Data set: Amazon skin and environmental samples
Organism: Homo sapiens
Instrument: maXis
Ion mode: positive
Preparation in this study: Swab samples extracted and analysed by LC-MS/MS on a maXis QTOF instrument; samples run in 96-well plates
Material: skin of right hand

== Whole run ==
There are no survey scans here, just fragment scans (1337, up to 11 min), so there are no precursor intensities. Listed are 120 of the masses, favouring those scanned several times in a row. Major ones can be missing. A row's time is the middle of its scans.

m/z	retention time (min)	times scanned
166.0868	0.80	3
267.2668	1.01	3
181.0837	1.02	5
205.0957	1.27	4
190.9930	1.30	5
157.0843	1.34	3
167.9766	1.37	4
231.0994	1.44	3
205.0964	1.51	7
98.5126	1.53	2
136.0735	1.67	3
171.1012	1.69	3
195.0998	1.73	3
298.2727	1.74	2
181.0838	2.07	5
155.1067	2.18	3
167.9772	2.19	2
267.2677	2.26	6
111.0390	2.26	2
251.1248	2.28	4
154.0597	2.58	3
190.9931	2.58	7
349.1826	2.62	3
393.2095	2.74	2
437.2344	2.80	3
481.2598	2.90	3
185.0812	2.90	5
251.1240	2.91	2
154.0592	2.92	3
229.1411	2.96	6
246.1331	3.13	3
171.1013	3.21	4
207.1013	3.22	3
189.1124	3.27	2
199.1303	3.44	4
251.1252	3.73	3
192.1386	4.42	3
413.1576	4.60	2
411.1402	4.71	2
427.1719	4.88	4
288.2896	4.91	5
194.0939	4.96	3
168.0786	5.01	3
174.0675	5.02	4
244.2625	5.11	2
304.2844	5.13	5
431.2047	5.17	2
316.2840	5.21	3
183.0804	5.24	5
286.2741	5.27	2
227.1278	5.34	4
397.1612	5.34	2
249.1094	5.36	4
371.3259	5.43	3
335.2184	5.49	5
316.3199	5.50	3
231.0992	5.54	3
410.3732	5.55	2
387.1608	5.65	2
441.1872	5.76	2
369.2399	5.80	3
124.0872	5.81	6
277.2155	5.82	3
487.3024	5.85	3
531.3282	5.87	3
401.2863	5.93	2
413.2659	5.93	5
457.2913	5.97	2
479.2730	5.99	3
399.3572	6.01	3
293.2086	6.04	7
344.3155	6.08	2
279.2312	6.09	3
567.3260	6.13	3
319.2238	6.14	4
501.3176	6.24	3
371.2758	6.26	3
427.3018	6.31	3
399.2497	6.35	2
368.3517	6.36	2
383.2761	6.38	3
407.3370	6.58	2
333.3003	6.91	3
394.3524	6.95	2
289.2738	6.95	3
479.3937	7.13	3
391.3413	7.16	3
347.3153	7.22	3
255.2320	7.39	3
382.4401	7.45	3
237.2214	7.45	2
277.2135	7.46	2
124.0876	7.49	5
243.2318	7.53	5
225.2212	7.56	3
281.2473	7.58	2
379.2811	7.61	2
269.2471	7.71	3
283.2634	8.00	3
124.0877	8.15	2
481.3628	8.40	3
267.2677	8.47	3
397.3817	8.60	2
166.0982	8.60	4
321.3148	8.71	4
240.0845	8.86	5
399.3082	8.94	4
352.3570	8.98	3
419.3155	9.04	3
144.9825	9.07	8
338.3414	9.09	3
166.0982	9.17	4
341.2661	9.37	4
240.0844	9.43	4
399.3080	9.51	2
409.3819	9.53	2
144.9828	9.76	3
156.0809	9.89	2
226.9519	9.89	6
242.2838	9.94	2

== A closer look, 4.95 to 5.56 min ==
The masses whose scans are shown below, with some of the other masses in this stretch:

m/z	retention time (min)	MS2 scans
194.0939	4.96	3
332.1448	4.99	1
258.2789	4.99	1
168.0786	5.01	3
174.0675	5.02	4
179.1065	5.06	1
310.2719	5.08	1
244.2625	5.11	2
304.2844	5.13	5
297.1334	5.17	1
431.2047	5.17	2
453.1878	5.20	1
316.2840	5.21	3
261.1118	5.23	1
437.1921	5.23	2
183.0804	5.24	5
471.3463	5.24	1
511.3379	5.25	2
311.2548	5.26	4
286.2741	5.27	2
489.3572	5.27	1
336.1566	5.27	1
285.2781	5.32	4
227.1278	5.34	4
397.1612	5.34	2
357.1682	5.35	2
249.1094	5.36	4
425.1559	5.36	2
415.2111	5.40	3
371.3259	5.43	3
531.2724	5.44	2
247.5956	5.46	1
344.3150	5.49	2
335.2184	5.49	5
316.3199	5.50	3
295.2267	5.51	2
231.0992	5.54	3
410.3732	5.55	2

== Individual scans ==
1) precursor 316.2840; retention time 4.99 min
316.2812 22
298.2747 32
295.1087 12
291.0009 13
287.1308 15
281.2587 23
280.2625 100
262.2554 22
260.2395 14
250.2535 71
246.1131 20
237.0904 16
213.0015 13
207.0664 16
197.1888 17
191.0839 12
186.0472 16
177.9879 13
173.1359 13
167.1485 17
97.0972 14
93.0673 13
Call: Ion formula probably C18H38NO3+.

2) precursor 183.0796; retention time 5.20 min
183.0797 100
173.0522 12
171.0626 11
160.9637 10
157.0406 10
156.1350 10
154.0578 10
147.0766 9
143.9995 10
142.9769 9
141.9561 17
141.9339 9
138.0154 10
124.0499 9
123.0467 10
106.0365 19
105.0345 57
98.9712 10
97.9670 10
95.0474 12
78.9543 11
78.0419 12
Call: Ion formula probably C13H11O+. This scan alone may not settle the call.

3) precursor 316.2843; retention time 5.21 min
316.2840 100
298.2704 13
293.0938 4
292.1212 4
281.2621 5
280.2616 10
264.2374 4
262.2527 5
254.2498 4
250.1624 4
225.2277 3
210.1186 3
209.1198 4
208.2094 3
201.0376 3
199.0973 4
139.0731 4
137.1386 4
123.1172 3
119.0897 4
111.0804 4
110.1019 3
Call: Ion formula probably C18H38NO3+.

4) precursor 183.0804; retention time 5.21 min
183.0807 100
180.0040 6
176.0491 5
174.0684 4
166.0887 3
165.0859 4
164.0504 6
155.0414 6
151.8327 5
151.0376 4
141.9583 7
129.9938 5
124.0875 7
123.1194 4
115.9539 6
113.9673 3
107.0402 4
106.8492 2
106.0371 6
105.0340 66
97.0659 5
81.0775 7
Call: Tentatively Benzophenone, O=C(c1ccccc1)c1ccccc1 or a related isomer (C13H10O, [M+H]+). Class: Benzene and substituted derivatives.
Annotated peaks:
105.0340: C7H5O+ (C6H6 lost)
183.0807: precursor
Structure candidates for C13H10O [M+H]+, most likely first:
44% Benzophenone, O=C(c1ccccc1)c1ccccc1
6% Atractylodin, CC=CC#CC#CC=Cc1ccco1
50% none of these

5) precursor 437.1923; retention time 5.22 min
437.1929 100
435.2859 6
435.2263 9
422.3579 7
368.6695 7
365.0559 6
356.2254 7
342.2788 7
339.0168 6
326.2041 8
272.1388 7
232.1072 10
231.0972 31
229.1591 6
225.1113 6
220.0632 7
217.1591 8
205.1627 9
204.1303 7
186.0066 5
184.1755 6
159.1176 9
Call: Ion formula probably C24H30NaO6+. This ion alone may not settle the call.

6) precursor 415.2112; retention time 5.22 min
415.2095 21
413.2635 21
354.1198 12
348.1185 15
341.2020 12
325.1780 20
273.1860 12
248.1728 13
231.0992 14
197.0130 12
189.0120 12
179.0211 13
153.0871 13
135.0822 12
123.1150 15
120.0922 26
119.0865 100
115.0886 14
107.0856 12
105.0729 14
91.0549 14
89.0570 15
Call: Ion formula probably C24H31O6+.

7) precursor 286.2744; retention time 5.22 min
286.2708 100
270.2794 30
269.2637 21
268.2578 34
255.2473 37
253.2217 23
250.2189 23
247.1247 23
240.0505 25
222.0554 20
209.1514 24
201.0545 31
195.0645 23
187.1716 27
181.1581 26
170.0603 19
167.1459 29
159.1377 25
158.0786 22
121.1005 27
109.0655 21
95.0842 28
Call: Formula: undetermined. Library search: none.

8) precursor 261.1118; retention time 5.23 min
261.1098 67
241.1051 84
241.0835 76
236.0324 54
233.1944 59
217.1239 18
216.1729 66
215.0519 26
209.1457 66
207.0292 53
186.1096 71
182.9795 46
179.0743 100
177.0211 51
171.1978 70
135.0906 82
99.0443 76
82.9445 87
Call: Ion formula probably C13H18NaO4+. This ion alone may not settle the call. Much of the strong signal is not assigned to this ion.

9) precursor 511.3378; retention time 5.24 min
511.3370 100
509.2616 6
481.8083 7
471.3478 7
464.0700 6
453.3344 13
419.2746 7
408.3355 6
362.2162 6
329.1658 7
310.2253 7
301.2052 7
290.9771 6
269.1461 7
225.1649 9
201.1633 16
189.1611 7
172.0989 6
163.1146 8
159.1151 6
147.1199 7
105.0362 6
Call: Ion formula probably C30H48NaO5+. This ion alone may not settle the call.

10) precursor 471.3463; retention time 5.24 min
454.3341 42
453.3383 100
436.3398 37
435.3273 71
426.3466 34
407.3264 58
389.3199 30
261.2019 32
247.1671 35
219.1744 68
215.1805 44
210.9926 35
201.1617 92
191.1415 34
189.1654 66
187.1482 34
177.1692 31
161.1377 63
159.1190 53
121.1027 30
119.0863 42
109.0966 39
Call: The ion is C30H47O4+. Much of the strong signal is not assigned to this ion.

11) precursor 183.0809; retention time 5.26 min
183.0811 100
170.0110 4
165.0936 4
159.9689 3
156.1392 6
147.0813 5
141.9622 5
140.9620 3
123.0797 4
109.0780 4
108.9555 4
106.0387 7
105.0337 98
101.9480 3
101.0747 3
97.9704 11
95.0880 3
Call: [M+H]+ of C13H10O, probably Benzophenone, O=C(c1ccccc1)c1ccccc1. This scan alone may not settle the call.
Annotated peaks:
105.0337: C7H5O+ benzoyl
183.0811: precursor
Structure candidates for C13H10O [M+H]+, most likely first:
81% Benzophenone, O=C(c1ccccc1)c1ccccc1
19% none of these

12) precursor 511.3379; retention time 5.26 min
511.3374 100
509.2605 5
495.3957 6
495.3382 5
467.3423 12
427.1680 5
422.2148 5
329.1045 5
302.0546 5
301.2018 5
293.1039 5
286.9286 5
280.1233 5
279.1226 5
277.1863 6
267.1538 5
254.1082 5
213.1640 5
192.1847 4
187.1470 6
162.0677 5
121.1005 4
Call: The ion is C30H48NaO5+. This ion alone may not settle the call.

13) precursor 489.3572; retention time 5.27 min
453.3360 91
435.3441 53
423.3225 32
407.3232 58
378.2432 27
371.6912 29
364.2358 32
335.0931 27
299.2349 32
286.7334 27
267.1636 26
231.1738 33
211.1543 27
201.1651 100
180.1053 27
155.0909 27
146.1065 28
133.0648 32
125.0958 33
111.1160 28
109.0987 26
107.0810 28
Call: The ion is C30H49O5+. Much of the strong signal is not assigned to this ion.

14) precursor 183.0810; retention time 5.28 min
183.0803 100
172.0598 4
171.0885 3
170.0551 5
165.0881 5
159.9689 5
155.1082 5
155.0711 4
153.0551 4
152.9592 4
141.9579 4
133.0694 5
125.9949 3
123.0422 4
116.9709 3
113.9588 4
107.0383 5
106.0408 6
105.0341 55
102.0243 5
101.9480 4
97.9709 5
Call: Tentatively Benzophenone, O=C(c1ccccc1)c1ccccc1 (C13H10O, [M+H]+). Class: Benzene and substituted derivatives.
Annotated peaks:
105.0341: C7H5O+ (C6H6 lost)
106.0408: C7H6O+•
183.0803: precursor
Structure candidates for C13H10O [M+H]+, most likely first:
57% Benzophenone, O=C(c1ccccc1)c1ccccc1
6% Atractylodin, CC=CC#CC#CC=Cc1ccco1
37% none of these

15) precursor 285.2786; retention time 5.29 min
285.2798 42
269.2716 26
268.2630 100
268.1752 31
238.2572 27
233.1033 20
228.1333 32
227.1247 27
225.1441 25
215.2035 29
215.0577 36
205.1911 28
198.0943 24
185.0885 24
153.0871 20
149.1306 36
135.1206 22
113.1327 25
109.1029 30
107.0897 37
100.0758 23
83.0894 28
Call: Ion formula probably C18H37O2+. Much of the strong signal is not assigned to this ion.

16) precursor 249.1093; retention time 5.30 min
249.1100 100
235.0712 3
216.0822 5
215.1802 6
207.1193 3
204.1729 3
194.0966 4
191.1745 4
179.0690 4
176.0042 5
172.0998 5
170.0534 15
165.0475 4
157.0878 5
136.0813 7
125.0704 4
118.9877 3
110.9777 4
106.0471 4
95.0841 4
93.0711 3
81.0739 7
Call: Ion formula probably C12H18NaO4+. This scan alone may not settle the call.

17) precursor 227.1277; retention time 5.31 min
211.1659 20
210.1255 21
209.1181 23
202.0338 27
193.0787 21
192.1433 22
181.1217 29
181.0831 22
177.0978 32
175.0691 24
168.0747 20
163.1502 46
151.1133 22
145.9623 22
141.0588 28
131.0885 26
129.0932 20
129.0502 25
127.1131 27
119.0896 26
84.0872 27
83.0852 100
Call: C12H19O4+; most likely C12H18O4 as [M+H]+. No structure assigned. Much of the strong signal is not assigned to this ion.

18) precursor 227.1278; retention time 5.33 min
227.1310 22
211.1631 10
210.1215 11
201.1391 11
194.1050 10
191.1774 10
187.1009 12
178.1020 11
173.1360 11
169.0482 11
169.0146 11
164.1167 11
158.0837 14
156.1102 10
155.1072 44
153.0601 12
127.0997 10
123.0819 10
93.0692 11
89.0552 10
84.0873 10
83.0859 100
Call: C12H19O4+; most likely C12H18O4 as [M+H]+. No structure assigned.

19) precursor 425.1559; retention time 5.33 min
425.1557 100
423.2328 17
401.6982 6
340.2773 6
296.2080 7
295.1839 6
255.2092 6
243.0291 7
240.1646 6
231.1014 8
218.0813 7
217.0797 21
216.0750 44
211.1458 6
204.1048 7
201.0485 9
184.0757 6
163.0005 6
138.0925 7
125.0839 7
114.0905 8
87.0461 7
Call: Ion formula probably C22H26NaO7+. This scan alone may not settle the call.

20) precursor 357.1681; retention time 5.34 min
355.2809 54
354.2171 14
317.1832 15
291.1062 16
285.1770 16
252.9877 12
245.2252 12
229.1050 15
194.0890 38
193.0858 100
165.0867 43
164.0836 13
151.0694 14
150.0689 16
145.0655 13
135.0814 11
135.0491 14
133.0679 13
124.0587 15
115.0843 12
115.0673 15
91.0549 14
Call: Ion formula probably C21H25O5+. This scan alone may not settle the call. Much of the strong signal is not assigned to this ion.

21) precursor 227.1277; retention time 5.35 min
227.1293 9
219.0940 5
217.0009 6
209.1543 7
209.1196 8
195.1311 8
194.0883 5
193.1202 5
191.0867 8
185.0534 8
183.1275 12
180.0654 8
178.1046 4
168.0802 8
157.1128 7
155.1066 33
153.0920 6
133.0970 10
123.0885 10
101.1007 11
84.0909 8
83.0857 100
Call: C12H19O4+; most likely C12H18O4 as [M+H]+. No structure assigned.
Annotated peaks:
83.0857: C6H11+
153.0920: C9H13O2+ (C3H6O2 lost)
155.1066: C9H15O2+ (C3H4O2 lost)
227.1293: precursor
Structure candidates for C12H18O4 [M+H]+, most likely first:
24% 1,6-Bis(acryloyloxy)hexane, C=CC(=O)OCCCCCCOC(=O)C=C
9% (3-methyl-5-prop-2-enoyloxypentyl) prop-2-enoate, C=CC(=O)OCCC(C)CCOC(=O)C=C
67% none of these

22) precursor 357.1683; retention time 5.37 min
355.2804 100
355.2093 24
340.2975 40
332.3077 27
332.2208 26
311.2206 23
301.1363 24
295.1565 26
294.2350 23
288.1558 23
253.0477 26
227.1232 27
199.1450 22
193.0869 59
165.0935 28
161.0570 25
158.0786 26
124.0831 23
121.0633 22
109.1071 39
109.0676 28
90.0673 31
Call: Ion formula probably C21H25O5+. This scan alone may not settle the call. Much of the strong signal is not assigned to this ion.

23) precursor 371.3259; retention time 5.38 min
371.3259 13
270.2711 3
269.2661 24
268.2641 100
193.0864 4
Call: Ion formula probably C21H43N2O3+. This scan alone may not settle the call.
Annotated peaks:
268.2641: C17H34NO+
371.3259: precursor

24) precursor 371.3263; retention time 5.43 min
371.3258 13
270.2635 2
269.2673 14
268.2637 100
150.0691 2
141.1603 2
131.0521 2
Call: The ion is C21H43N2O3+. This scan alone may not settle the call.
Annotated peaks:
268.2637: C17H34NO+
371.3258: precursor

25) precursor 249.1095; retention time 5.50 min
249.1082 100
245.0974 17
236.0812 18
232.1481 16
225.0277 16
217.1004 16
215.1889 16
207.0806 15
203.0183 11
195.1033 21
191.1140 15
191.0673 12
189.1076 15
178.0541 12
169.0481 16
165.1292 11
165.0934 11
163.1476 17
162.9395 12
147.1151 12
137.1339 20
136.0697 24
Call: Elutes with scan 17, and the two masses fit one molecule, C12H18O4, as [M+H]+ there and [M+Na]+ here. The ion is then C12H18NaO4+.

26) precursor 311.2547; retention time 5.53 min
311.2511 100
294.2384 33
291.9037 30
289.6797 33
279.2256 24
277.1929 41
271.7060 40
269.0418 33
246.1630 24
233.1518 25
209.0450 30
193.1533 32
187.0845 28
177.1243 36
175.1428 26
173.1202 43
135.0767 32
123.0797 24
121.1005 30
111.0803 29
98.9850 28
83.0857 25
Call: By mass alone: 83.0857 C6H11+. Formula: undetermined. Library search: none.

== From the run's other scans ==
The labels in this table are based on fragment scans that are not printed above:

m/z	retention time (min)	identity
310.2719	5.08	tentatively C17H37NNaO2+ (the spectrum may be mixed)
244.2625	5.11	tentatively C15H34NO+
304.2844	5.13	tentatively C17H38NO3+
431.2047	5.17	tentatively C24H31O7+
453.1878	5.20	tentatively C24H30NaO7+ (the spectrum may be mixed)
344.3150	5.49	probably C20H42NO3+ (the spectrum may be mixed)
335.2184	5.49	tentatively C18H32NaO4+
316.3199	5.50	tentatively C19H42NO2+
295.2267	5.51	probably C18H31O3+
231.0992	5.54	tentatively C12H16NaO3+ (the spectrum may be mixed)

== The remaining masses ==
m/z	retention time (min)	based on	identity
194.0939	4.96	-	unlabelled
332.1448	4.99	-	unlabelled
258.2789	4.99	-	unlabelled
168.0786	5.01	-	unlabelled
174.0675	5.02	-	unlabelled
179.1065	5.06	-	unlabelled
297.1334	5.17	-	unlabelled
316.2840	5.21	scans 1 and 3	tentatively C18H38NO3+
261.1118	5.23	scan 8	tentatively C13H18NaO4+ (the spectrum may be mixed)
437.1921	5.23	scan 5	tentatively C24H30NaO6+
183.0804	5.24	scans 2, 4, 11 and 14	likely Benzophenone, C13H10O [M+H]+, usually a lab contaminant
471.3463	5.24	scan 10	probably C30H47O4+ (the spectrum may be mixed)
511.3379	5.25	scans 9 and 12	tentatively C30H48NaO5+
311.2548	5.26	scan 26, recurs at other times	unlabelled (perhaps background, or a peak's tail)
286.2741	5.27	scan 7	unlabelled
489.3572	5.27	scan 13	probably C30H49O5+ (the spectrum may be mixed)
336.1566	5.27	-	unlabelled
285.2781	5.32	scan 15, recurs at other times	tentatively C18H37O2+ (the spectrum may be mixed) (perhaps background, or a peak's tail)
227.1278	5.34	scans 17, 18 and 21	probably C12H18O4 [M+H]+ (the spectrum may be mixed)
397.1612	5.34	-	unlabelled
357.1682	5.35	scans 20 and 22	tentatively C21H25O5+ (the spectrum may be mixed)
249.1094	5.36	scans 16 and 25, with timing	probably [M+Na]+ of the molecule that gives 227.1278 (C12H18O4)
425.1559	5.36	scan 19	tentatively C22H26NaO7+
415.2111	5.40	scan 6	tentatively C24H31O6+
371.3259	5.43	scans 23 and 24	tentatively C21H43N2O3+
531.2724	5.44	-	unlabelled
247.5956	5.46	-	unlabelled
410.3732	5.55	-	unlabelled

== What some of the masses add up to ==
- At 5.34 min, 2 masses probably come from one molecule, C12H18O4: 227.1278 [M+H]+ and 249.1094 [M+Na]+.